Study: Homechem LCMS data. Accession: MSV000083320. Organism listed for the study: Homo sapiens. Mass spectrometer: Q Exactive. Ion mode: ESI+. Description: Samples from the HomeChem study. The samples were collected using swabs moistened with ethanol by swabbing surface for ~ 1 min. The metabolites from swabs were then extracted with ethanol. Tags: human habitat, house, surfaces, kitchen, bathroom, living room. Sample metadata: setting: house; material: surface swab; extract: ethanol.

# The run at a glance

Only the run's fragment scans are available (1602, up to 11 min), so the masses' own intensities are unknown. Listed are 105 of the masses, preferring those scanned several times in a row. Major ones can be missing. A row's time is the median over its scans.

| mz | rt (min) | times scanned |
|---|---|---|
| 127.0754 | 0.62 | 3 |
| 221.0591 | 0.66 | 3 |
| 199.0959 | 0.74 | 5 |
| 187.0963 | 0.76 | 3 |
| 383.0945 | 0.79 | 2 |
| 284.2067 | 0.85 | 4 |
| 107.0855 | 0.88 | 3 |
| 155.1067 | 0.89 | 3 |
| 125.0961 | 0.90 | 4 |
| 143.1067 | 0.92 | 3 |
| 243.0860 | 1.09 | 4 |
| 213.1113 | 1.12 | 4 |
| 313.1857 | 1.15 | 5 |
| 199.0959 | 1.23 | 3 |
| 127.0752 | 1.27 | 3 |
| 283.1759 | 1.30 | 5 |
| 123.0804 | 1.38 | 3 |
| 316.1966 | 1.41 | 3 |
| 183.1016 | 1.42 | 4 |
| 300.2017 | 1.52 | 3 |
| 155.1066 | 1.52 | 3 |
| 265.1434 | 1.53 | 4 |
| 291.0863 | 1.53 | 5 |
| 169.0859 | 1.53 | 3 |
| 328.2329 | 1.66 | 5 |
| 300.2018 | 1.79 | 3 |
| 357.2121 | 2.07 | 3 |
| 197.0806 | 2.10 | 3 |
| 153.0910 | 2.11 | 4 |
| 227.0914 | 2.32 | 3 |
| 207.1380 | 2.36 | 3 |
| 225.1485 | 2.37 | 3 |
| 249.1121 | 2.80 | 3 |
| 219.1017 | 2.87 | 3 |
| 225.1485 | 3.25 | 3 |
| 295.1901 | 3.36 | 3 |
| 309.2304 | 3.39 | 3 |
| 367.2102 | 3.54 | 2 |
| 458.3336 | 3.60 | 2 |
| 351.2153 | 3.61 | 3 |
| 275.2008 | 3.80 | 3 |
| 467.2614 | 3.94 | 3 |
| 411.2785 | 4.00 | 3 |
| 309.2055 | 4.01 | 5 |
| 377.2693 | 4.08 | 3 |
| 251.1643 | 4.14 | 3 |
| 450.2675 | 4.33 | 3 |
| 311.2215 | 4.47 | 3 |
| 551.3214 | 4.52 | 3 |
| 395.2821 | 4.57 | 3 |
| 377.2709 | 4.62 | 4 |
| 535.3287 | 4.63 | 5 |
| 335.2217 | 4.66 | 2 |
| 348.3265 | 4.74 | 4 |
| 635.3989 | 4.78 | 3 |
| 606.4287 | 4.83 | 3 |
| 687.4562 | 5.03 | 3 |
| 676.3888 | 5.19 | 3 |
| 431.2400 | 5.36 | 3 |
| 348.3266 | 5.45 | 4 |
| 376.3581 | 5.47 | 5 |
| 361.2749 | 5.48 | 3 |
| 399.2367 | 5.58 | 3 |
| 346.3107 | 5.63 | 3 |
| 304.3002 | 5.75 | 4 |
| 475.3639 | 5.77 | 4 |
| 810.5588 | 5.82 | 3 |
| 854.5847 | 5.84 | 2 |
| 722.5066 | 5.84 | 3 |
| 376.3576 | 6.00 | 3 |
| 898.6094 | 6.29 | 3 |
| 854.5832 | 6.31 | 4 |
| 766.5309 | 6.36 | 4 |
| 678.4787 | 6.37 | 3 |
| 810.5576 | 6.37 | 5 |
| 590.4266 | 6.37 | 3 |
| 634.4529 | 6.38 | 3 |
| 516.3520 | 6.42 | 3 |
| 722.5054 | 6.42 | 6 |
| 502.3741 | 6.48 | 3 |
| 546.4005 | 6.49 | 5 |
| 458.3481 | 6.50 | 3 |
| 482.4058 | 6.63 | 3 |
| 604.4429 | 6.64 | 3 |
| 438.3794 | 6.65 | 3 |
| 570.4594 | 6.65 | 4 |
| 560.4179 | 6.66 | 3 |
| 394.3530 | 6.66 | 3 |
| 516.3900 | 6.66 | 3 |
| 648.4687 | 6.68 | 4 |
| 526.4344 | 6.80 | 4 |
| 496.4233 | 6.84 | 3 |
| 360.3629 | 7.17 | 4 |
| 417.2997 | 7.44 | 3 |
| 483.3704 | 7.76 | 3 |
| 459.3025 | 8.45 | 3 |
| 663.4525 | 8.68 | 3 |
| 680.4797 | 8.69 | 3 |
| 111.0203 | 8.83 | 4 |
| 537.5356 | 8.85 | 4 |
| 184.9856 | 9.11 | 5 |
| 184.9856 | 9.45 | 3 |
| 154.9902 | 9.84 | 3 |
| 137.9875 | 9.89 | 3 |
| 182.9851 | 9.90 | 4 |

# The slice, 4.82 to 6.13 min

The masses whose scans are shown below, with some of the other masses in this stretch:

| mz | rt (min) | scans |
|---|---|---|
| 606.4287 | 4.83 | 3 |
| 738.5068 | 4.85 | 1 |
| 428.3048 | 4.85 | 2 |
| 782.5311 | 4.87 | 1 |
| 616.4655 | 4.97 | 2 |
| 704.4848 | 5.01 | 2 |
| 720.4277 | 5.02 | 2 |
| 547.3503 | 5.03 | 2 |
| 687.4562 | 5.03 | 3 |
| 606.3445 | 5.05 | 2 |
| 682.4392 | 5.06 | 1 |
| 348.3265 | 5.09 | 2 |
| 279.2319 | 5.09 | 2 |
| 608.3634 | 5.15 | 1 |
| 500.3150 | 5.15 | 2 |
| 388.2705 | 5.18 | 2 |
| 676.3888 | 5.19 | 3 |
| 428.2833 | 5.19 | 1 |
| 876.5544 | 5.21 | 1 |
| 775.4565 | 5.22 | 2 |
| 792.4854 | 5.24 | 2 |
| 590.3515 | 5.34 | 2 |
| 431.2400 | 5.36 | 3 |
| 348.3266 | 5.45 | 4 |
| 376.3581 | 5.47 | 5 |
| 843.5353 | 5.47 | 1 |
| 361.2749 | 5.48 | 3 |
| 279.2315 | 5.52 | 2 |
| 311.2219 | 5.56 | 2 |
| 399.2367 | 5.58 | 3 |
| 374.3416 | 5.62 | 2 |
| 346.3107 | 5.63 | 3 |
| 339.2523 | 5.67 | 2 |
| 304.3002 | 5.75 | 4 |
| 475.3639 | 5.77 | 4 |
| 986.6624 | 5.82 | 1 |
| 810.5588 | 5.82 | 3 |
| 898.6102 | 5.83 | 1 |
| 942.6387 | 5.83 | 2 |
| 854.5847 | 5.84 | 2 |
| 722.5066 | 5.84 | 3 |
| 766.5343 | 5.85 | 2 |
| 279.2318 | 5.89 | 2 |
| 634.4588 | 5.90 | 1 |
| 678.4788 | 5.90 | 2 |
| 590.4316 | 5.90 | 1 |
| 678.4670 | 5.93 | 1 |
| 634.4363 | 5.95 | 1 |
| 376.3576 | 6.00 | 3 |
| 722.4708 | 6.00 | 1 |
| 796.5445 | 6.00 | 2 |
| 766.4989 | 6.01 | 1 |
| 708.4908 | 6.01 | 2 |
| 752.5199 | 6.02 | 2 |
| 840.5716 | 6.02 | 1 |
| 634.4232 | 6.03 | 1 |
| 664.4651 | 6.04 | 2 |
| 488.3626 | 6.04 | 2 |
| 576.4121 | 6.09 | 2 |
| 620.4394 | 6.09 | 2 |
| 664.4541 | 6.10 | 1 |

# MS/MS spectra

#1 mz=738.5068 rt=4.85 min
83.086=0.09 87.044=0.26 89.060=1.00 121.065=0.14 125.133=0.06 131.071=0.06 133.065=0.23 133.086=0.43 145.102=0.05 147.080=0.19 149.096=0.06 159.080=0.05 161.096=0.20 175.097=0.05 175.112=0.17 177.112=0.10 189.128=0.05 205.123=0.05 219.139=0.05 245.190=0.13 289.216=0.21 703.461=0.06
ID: Small ions: 149.096 C10H13O+, 133.086 C6H13O3+, 131.071 C6H11O3+, 125.133 C9H17+, 89.060 C4H9O2+, 87.044 C4H7O2+, 83.086 C6H11+. Commonly read as 133.086 (polyethylene glycol unit), 89.060 (polyethylene glycol unit), though other structures fit. No confident formula. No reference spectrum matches.

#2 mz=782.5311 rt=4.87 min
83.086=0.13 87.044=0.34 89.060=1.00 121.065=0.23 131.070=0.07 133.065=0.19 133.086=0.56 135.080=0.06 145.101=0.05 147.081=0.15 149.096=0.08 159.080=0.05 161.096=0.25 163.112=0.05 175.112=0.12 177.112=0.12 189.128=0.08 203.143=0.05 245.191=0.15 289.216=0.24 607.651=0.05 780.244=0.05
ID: Small ions: 149.096 C10H13O+, 145.101 C11H13+, 133.086 C6H13O3+, 131.070 C6H11O3+, 121.065 C8H9O+, 89.060 C4H9O2+, 87.044 C4H7O2+, 83.086 C6H11+. Commonly read as 133.086 (polyethylene glycol unit), 89.060 (polyethylene glycol unit), though other structures fit. No confident formula. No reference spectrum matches.

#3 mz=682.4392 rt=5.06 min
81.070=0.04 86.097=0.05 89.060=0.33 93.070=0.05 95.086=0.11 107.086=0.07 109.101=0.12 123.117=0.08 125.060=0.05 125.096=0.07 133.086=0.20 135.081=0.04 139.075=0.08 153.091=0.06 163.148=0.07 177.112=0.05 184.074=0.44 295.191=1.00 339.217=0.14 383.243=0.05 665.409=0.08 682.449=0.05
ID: Small ions: 163.148 C12H19+, 133.086 C6H13O3+, 125.096 C8H13O+, 125.060 C7H9O2+, 123.117 C9H15+, 109.101 C8H13+, 107.086 C8H11+, 95.086 C7H11+, 93.070 C7H9+, 89.060 C4H9O2+, 86.097 C5H12N+. Commonly read as 133.086 (polyethylene glycol unit), 89.060 (polyethylene glycol unit), though other structures fit. No confident formula. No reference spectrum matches.

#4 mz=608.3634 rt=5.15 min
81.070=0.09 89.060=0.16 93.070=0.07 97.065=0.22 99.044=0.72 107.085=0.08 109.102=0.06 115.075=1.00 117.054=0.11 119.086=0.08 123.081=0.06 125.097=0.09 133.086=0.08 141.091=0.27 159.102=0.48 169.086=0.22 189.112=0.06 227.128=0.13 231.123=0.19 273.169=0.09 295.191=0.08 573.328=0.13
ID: C29H54NO12+; most likely C29H50O12 as [M+NH4]+. No structure assigned.
Assigned peaks: 81.070 = C6H9+; 89.060 = C4H9O2+; 93.070 = C7H9+; 97.065 = C6H9O+; 99.044 = C5H7O2+; 107.085 = C8H11+; 109.102 = C8H13+; 115.075 = C6H11O2+; 117.054 = C5H9O3+; 119.086 = C9H11+; 123.081 = C8H11O+; 125.097 = C8H13O+; 133.086 = C6H13O3+; 141.091 = C8H13O2+; 159.102 = C8H15O3+; 169.086 = C9H13O3+; 189.112 = C9H17O4+; 227.128 = C12H19O4+; 231.123 = C11H19O5+; 273.169 = C14H25O5+; 295.191 = C17H27O4+; 573.328 = C29H49O11+ loss of H2O + NH3

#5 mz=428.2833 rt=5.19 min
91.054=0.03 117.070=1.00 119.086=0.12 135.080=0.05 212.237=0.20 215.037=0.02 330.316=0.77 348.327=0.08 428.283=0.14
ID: Formula only (level 4): C23H41NO4S, [M+H]+.
Assigned peaks: 117.070 = C9H9+; 119.086 = C9H11+; 135.080 = C9H11O+; 212.237 = C14H30N+; 330.316 = C23H40N+ loss of H2O4S; 348.327 = C23H42NO+ loss of SO3; 428.283 = precursor

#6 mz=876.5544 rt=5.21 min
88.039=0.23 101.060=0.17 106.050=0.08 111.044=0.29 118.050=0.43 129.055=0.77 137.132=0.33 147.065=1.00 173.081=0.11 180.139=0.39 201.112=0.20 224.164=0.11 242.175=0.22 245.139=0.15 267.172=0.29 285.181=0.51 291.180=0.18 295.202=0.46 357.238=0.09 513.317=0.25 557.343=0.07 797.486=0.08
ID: Small ions: 137.132 C10H17+, 129.055 C6H9O3+, 118.050 C4H8NO3+, 111.044 C6H7O2+, 106.050 C3H8NO3+, 101.060 C5H9O2+, 88.039 C3H6NO2+. No confident formula. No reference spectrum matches.

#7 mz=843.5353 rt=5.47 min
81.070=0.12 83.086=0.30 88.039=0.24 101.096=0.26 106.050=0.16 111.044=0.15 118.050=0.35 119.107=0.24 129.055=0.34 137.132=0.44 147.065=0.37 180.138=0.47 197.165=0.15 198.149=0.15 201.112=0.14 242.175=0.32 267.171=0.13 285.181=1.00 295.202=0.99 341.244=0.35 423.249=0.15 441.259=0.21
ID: Small ions: 137.132 C10H17+, 129.055 C6H9O3+, 119.107 C6H15O2+, 118.050 C4H8NO3+, 111.044 C6H7O2+, 106.050 C3H8NO3+, 101.096 C6H13O+, 88.039 C3H6NO2+, 83.086 C6H11+, 81.070 C6H9+. No confident formula. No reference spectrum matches.

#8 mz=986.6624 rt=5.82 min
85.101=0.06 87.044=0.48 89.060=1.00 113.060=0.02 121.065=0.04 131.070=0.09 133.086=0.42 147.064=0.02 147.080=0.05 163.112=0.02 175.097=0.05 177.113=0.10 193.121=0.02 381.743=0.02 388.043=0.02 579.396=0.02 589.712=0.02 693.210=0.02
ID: Best ion formula, uncertain: C49H96NO18+.
Possible structures for C49H92O18 [M+NH4]+ (probability): 41% CCCCCCCCCc1ccc(OCCOCCOCCOCCOCCOCCOCCOCCOCCOCCOCCOCCOCCOCCOCCOCCOCCO)cc1; 59% something else
Assigned peaks: 85.101 = C6H13+; 87.044 = C4H7O2+; 89.060 = C4H9O2+; 131.070 = C6H11O3+; 133.086 = C6H13O3+; 147.080 = C10H11O+; 175.097 = C8H15O4+; 177.113 = C8H17O4+

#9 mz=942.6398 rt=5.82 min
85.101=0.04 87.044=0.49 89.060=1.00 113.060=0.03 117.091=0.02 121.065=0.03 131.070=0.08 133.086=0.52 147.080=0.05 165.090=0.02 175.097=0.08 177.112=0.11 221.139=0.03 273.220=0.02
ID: Tentatively CCCCCCCCCc1ccc(OCCOCCOCCOCCOCCOCCOCCOCCOCCOCCOCCOCCOCCOCCOCCOCCO)cc1 or a related isomer (C47H88O17, [M+NH4]+).
Possible structures for C47H88O17 [M+NH4]+ (probability): 37% CCCCCCCCCc1ccc(OCCOCCOCCOCCOCCOCCOCCOCCOCCOCCOCCOCCOCCOCCOCCOCCO)cc1; 7% CCCCCCC(C)(C)c1ccc(OCCOCCOCCOCCOCCOCCOCCOCCOCCOCCOCCOCCOCCOCCOCCOCCO)cc1; 6% CCCCCC(C)(CC)c1ccc(OCCOCCOCCOCCOCCOCCOCCOCCOCCOCCOCCOCCOCCOCCOCCOCCO)cc1; 6% CCCC(C)(CC(C)C)c1ccc(OCCOCCOCCOCCOCCOCCOCCOCCOCCOCCOCCOCCOCCOCCOCCOCCO)cc1; 44% something else
Assigned peaks: 87.044 = C4H7O2+; 89.060 = C4H9O2+; 131.070 = C6H11O3+; 133.086 = C6H13O3+; 147.080 = C10H11O+; 175.097 = C8H15O4+; 177.112 = C8H17O4+

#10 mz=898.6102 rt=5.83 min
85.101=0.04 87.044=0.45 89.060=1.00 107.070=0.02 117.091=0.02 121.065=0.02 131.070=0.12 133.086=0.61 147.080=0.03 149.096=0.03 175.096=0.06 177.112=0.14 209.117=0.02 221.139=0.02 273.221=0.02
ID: Tentatively CCCCCCCCCc1ccc(OCCOCCOCCOCCOCCOCCOCCOCCOCCOCCOCCOCCOCCOCCOCCO)cc1 or a related isomer (C45H84O16, [M+NH4]+).
Possible structures for C45H84O16 [M+NH4]+ (probability): 39% CCCCCCCCCc1ccc(OCCOCCOCCOCCOCCOCCOCCOCCOCCOCCOCCOCCOCCOCCOCCO)cc1; 4% CCC(C)CCC(CC)c1ccc(OCCOCCOCCOCCOCCOCCOCCOCCOCCOCCOCCOCCOCCOCCOCCO)cc1; 57% something else
Assigned peaks: 85.101 = C6H13+; 87.044 = C4H7O2+; 89.060 = C4H9O2+; 131.070 = C6H11O3+; 133.086 = C6H13O3+; 175.096 = C8H15O4+; 177.112 = C8H17O4+

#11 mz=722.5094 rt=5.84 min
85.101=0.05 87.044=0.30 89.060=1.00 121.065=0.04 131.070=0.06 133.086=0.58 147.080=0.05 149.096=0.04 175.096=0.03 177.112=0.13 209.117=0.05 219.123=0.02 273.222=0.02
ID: Tentatively CCCCCCCCCc1ccc(OCCOCCOCCOCCOCCOCCOCCOCCOCCOCCOCCO)cc1 or a related isomer (C37H68O12, [M+NH4]+). Class: Phenol ethers.
Possible structures for C37H68O12 [M+NH4]+ (probability): 34% CCCCCCCCCc1ccc(OCCOCCOCCOCCOCCOCCOCCOCCOCCOCCOCCO)cc1; 9% CCCCCCC(C)(C)c1ccc(OCCOCCOCCOCCOCCOCCOCCOCCOCCOCCOCCO)cc1; 4% CCC(C)CCC(CC)c1ccc(OCCOCCOCCOCCOCCOCCOCCOCCOCCOCCOCCO)cc1; 53% something else
Assigned peaks: 85.101 = C6H13+; 87.044 = C4H7O2+; 89.060 = C4H9O2+; 131.070 = C6H11O3+; 133.086 = C6H13O3+; 147.080 = C10H11O+; 177.112 = C8H17O4+; 209.117 = C12H17O3+

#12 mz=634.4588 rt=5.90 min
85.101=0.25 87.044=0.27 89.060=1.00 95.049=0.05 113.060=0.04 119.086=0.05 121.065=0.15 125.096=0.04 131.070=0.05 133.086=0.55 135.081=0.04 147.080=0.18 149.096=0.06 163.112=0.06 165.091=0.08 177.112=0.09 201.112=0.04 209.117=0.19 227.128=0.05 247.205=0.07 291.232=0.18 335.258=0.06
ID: Small ions: 163.112 C11H15O+, 149.096 C10H13O+, 133.086 C6H13O3+, 121.065 C8H9O+, 89.060 C4H9O2+, 87.044 C4H7O2+, 85.101 C6H13+. Commonly read as 133.086 (polyethylene glycol unit), 89.060 (polyethylene glycol unit), though other structures fit. No confident formula. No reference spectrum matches.

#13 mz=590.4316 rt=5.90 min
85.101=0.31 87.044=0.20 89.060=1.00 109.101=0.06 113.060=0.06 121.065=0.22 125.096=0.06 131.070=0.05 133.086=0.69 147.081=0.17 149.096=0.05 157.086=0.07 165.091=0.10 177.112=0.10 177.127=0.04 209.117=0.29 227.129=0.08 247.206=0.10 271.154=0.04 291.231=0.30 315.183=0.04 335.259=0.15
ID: Small ions: 149.096 C10H13O+, 133.086 C6H13O3+, 131.070 C6H11O3+, 125.096 C8H13O+, 121.065 C8H9O+, 113.060 C6H9O2+, 109.101 C8H13+, 89.060 C4H9O2+, 87.044 C4H7O2+, 85.101 C6H13+. Commonly read as 133.086 (polyethylene glycol unit), 89.060 (polyethylene glycol unit), though other structures fit. No confident formula. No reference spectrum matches.

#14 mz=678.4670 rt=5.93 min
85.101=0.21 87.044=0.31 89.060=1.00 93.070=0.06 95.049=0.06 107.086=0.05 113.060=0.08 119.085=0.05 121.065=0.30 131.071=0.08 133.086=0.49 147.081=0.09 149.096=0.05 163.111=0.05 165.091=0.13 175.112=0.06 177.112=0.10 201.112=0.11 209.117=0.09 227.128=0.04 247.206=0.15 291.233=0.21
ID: Small ions: 133.086 C6H13O3+, 131.071 C6H11O3+, 121.065 C8H9O+, 113.060 C6H9O2+, 107.086 C8H11+, 95.049 C6H7O+, 93.070 C7H9+, 89.060 C4H9O2+, 87.044 C4H7O2+, 85.101 C6H13+. Commonly read as 133.086 (polyethylene glycol unit), 89.060 (polyethylene glycol unit), though other structures fit. No confident formula. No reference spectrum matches.

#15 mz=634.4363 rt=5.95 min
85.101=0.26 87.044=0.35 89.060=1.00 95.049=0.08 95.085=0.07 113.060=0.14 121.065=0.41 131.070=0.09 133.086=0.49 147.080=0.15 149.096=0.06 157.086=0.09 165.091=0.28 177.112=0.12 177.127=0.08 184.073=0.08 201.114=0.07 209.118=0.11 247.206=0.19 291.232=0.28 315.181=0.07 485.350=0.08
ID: Small ions: 149.096 C10H13O+, 133.086 C6H13O3+, 131.070 C6H11O3+, 113.060 C6H9O2+, 95.085 C7H11+, 89.060 C4H9O2+, 87.044 C4H7O2+, 85.101 C6H13+. Commonly read as 133.086 (polyethylene glycol unit), 89.060 (polyethylene glycol unit), though other structures fit. Ranked ion formulas (unconfirmed): C33H64NO8S+, score 0.14. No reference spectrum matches.

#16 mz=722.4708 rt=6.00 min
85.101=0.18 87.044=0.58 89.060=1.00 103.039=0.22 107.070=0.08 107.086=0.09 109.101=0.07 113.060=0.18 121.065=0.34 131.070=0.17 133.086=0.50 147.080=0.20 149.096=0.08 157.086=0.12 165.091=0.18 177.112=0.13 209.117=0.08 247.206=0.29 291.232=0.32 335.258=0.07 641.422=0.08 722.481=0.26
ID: C36H68NO13+; most likely C36H64O13 as [M+NH4]+. No structure assigned. A better scan would help confirm this.
Possible structures for C36H64O13 [M+NH4]+ (probability): 39% CC(C)(C)CC(C)(C)c1ccc(OCCOCCOCCOCCOCCOCCOCCOCCOCCOCCOCC(=O)O)cc1; 22% CCCCCCCCc1ccc(OCCOCCOCCOCCOCCOCCOCCOCCOCCOCCOCC(=O)O)cc1; 39% something else
Assigned peaks: 85.101 = C6H13+; 87.044 = C4H7O2+; 89.060 = C4H9O2+; 103.039 = C4H7O3+; 107.070 = C4H11O3+; 107.086 = C8H11+; 109.101 = C8H13+; 113.060 = C6H9O2+; 121.065 = C8H9O+; 131.070 = C6H11O3+; 133.086 = C6H13O3+; 147.080 = C10H11O+; 149.096 = C10H13O+; 157.086 = C8H13O3+; 165.091 = C10H13O2+; 177.112 = C8H17O4+; 209.117 = C12H17O3+; 247.206 = C17H27O+; 291.232 = C19H31O2+; 335.258 = C21H35O3+

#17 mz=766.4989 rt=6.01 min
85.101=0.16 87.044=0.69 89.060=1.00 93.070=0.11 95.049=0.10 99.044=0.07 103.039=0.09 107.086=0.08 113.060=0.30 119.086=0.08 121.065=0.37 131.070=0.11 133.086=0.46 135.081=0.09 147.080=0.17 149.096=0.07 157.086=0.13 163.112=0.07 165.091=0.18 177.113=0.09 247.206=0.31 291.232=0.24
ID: C38H72NO14+; most likely C38H68O14 as [M+NH4]+. No structure assigned. A better scan would help confirm this.
Possible structures for C38H68O14 [M+NH4]+ (probability): 13% CCCCCCCCc1ccc(OCCOCCOCCOCCOCCOCCOCCOCCOCCOCCOCCOCC(=O)O)cc1; 13% CC(C)(C)CC(C)(C)c1ccc(OCCOCCOCCOCCOCCOCCOCCOCCOCCOCCOCCOCC(=O)O)cc1 (in silico); 74% something else
Assigned peaks: 85.101 = C6H13+; 87.044 = C4H7O2+; 89.060 = C4H9O2+; 93.070 = C7H9+; 95.049 = C6H7O+; 99.044 = C5H7O2+; 103.039 = C4H7O3+; 107.086 = C8H11+; 113.060 = C6H9O2+; 119.086 = C9H11+; 121.065 = C8H9O+; 131.070 = C6H11O3+; 133.086 = C6H13O3+; 135.081 = C9H11O+; 147.080 = C10H11O+; 149.096 = C10H13O+; 157.086 = C8H13O3+; 163.112 = C11H15O+; 165.091 = C10H13O2+; 177.113 = C8H17O4+; 247.206 = C17H27O+; 291.232 = C19H31O2+

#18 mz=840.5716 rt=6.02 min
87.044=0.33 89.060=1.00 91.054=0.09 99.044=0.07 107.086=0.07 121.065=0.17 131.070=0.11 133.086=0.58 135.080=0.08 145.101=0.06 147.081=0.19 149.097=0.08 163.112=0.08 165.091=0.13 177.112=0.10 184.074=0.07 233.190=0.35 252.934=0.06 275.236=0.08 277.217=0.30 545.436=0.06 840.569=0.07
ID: C42H82NO15+; most likely C42H78O15 as [M+NH4]+. No structure assigned.
Assigned peaks: 87.044 = C4H7O2+; 89.060 = C4H9O2+; 91.054 = C7H7+; 99.044 = C5H7O2+; 107.086 = C8H11+; 121.065 = C8H9O+; 131.070 = C6H11O3+; 133.086 = C6H13O3+; 135.080 = C9H11O+; 145.101 = C11H13+; 147.081 = C10H11O+; 149.097 = C10H13O+; 163.112 = C11H15O+; 165.091 = C10H13O2+; 177.112 = C8H17O4+; 233.190 = C16H25O+; 275.236 = C19H31O+; 277.217 = C18H29O2+; 840.569 = precursor

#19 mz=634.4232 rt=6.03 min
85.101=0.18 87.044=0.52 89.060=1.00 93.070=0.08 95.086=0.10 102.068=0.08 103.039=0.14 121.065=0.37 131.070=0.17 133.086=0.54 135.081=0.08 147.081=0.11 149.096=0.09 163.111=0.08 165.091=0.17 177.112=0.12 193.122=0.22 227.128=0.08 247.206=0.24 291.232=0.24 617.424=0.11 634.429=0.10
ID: Small ions: 149.096 C10H13O+, 135.081 C9H11O+, 133.086 C6H13O3+, 131.070 C6H11O3+, 121.065 C8H9O+, 103.039 C4H7O3+, 95.086 C7H11+, 93.070 C7H9+, 89.060 C4H9O2+, 87.044 C4H7O2+, 85.101 C6H13+. Commonly read as 133.086 (polyethylene glycol unit), 89.060 (polyethylene glycol unit), though other structures fit. No confident formula. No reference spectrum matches.

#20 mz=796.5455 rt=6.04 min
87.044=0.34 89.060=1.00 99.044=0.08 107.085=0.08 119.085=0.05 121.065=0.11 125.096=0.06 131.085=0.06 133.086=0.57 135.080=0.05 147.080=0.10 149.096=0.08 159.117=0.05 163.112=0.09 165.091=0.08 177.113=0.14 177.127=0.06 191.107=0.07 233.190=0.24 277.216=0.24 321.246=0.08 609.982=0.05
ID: Tentatively Triton X-100.13, CC(C)(C)CC(C)(C)c1ccc(OCCOCCOCCOCCOCCOCCOCCOCCOCCOCCOCCOCCOCCO)cc1 or a related isomer (C40H74O14, [M+NH4]+).
Possible structures for C40H74O14 [M+NH4]+ (probability): 33% Triton X-100.13, CC(C)(C)CC(C)(C)c1ccc(OCCOCCOCCOCCOCCOCCOCCOCCOCCOCCOCCOCCOCCO)cc1; 17% CCCCCCCCc1ccc(OCCOCCOCCOCCOCCOCCOCCOCCOCCOCCOCCOCCOCCO)cc1; 50% something else
Assigned peaks: 87.044 = C4H7O2+; 89.060 = C4H9O2+; 99.044 = C5H7O2+; 107.085 = C8H11+; 119.085 = C9H11+; 121.065 = C8H9O+; 125.096 = C8H13O+; 131.085 = C10H11+; 133.086 = C6H13O3+; 135.080 = C9H11O+; 147.080 = C10H11O+; 149.096 = C10H13O+; 159.117 = C12H15+; 163.112 = C11H15O+; 165.091 = C10H13O2+; 177.113 = C8H17O4+; 177.127 = C12H17O+; 191.107 = C12H15O2+; 233.190 = C16H25O+; 277.216 = C18H29O2+

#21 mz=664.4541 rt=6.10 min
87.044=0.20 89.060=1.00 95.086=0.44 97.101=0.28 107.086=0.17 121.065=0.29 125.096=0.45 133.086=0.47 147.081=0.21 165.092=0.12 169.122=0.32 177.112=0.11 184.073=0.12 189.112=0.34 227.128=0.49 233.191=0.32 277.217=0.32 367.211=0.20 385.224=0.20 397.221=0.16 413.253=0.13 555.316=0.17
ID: Ranked ion formulas (unconfirmed): C34H67NO9P+, score 0.71. If right, neutral C34H66NO9P, [M+H]+. Assuming C34H67NO9P+: fragments: 277.217 C18H29O2+, 233.191 C16H25O+, 227.128 C12H19O4+, 189.112 C9H17O4+, 184.073 C5H15NO4P+, 169.122 C10H17O2+, 165.092 C10H13O2+, 147.081 C10H11O+, 125.096 C8H13O+, 121.065 C8H9O+, 107.086 C8H11+, 97.101 C7H13+, 95.086 C7H11+, 87.044 C4H7O2+. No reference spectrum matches.

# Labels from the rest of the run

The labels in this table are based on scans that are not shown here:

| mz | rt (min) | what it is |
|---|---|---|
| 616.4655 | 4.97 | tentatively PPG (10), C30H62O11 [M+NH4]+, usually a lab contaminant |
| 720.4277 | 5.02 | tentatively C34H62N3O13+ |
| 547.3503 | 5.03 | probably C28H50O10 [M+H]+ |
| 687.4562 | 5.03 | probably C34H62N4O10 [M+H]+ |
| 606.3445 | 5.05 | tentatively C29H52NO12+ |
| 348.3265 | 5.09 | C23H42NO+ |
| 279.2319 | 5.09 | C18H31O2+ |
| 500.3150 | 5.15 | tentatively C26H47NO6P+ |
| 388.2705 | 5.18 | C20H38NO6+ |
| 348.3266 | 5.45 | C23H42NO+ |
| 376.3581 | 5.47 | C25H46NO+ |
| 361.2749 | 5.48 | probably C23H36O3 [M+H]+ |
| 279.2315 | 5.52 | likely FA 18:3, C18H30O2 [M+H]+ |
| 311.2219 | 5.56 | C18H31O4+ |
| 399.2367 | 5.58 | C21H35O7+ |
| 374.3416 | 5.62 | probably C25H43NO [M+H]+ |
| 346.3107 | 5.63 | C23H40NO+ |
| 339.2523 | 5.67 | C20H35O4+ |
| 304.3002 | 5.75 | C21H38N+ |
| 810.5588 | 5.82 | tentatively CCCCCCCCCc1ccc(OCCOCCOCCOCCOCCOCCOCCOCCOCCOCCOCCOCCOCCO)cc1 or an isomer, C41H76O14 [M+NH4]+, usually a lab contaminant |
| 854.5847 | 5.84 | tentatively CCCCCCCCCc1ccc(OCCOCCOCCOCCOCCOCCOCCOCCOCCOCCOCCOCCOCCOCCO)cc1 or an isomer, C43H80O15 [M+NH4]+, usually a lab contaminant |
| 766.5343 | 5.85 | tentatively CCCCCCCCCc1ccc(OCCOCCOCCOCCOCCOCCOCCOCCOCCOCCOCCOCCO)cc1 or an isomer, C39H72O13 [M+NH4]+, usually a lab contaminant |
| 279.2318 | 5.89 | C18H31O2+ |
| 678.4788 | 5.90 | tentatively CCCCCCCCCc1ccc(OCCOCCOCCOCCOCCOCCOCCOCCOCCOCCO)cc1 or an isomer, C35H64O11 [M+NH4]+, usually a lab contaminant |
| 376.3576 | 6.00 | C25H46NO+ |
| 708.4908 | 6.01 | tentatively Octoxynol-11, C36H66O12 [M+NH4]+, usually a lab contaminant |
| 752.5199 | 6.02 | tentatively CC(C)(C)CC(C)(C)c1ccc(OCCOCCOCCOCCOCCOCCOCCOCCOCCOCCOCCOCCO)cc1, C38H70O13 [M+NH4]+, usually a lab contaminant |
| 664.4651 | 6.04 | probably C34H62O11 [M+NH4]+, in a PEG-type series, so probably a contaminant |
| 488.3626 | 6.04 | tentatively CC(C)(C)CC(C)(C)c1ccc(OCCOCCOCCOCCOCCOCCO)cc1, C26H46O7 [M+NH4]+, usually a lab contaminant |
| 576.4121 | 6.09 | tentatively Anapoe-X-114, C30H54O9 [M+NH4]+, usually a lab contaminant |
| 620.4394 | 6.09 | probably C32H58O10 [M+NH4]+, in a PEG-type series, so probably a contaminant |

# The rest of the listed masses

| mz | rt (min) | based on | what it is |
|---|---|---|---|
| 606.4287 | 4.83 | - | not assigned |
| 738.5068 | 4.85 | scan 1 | not assigned |
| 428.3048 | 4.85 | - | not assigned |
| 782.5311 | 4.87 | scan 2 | not assigned |
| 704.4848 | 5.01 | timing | probably [M+NH4]+ of the molecule that gives 687.4562 (C34H62N4O10) |
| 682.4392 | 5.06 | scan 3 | not assigned |
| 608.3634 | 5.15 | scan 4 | probably C29H50O12 [M+NH4]+ |
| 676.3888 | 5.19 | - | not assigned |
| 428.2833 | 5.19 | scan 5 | probably C23H41NO4S [M+H]+ |
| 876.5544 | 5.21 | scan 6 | not assigned |
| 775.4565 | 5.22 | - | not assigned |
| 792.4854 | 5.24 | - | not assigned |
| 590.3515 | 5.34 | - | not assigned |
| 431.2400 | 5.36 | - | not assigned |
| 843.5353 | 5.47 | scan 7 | not assigned |
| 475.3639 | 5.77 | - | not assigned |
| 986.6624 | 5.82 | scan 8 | tentatively C49H96NO18+, in a PEG-type series, so probably a contaminant |
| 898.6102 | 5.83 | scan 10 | tentatively CCCCCCCCCc1ccc(OCCOCCOCCOCCOCCOCCOCCOCCOCCOCCOCCOCCOCCOCCOCCO)cc1 or an isomer, C45H84O16 [M+NH4]+, usually a lab contaminant |
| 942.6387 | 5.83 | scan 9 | tentatively CCCCCCCCCc1ccc(OCCOCCOCCOCCOCCOCCOCCOCCOCCOCCOCCOCCOCCOCCOCCOCCO)cc1 or an isomer, C47H88O17 [M+NH4]+, usually a lab contaminant |
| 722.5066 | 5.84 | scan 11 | tentatively CCCCCCCCCc1ccc(OCCOCCOCCOCCOCCOCCOCCOCCOCCOCCOCCO)cc1 or an isomer, C37H68O12 [M+NH4]+, usually a lab contaminant |
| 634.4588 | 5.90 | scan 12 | not assigned |
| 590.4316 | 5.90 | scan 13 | not assigned |
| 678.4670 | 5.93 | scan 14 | not assigned |
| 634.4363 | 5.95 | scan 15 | not assigned |
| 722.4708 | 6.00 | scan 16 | probably C36H64O13 [M+NH4]+ |
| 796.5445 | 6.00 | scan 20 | tentatively Triton X-100.13 or an isomer, C40H74O14 [M+NH4]+, usually a lab contaminant |
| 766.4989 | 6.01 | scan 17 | probably C38H68O14 [M+NH4]+ |
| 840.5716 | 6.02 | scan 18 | probably C42H78O15 [M+NH4]+ |
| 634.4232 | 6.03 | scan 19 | not assigned |
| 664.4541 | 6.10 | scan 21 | not assigned |

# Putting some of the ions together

- At 5.03 min, 2 masses probably come from one molecule, C34H62N4O10: 687.4562 [M+H]+ and 704.4848 [M+NH4]+.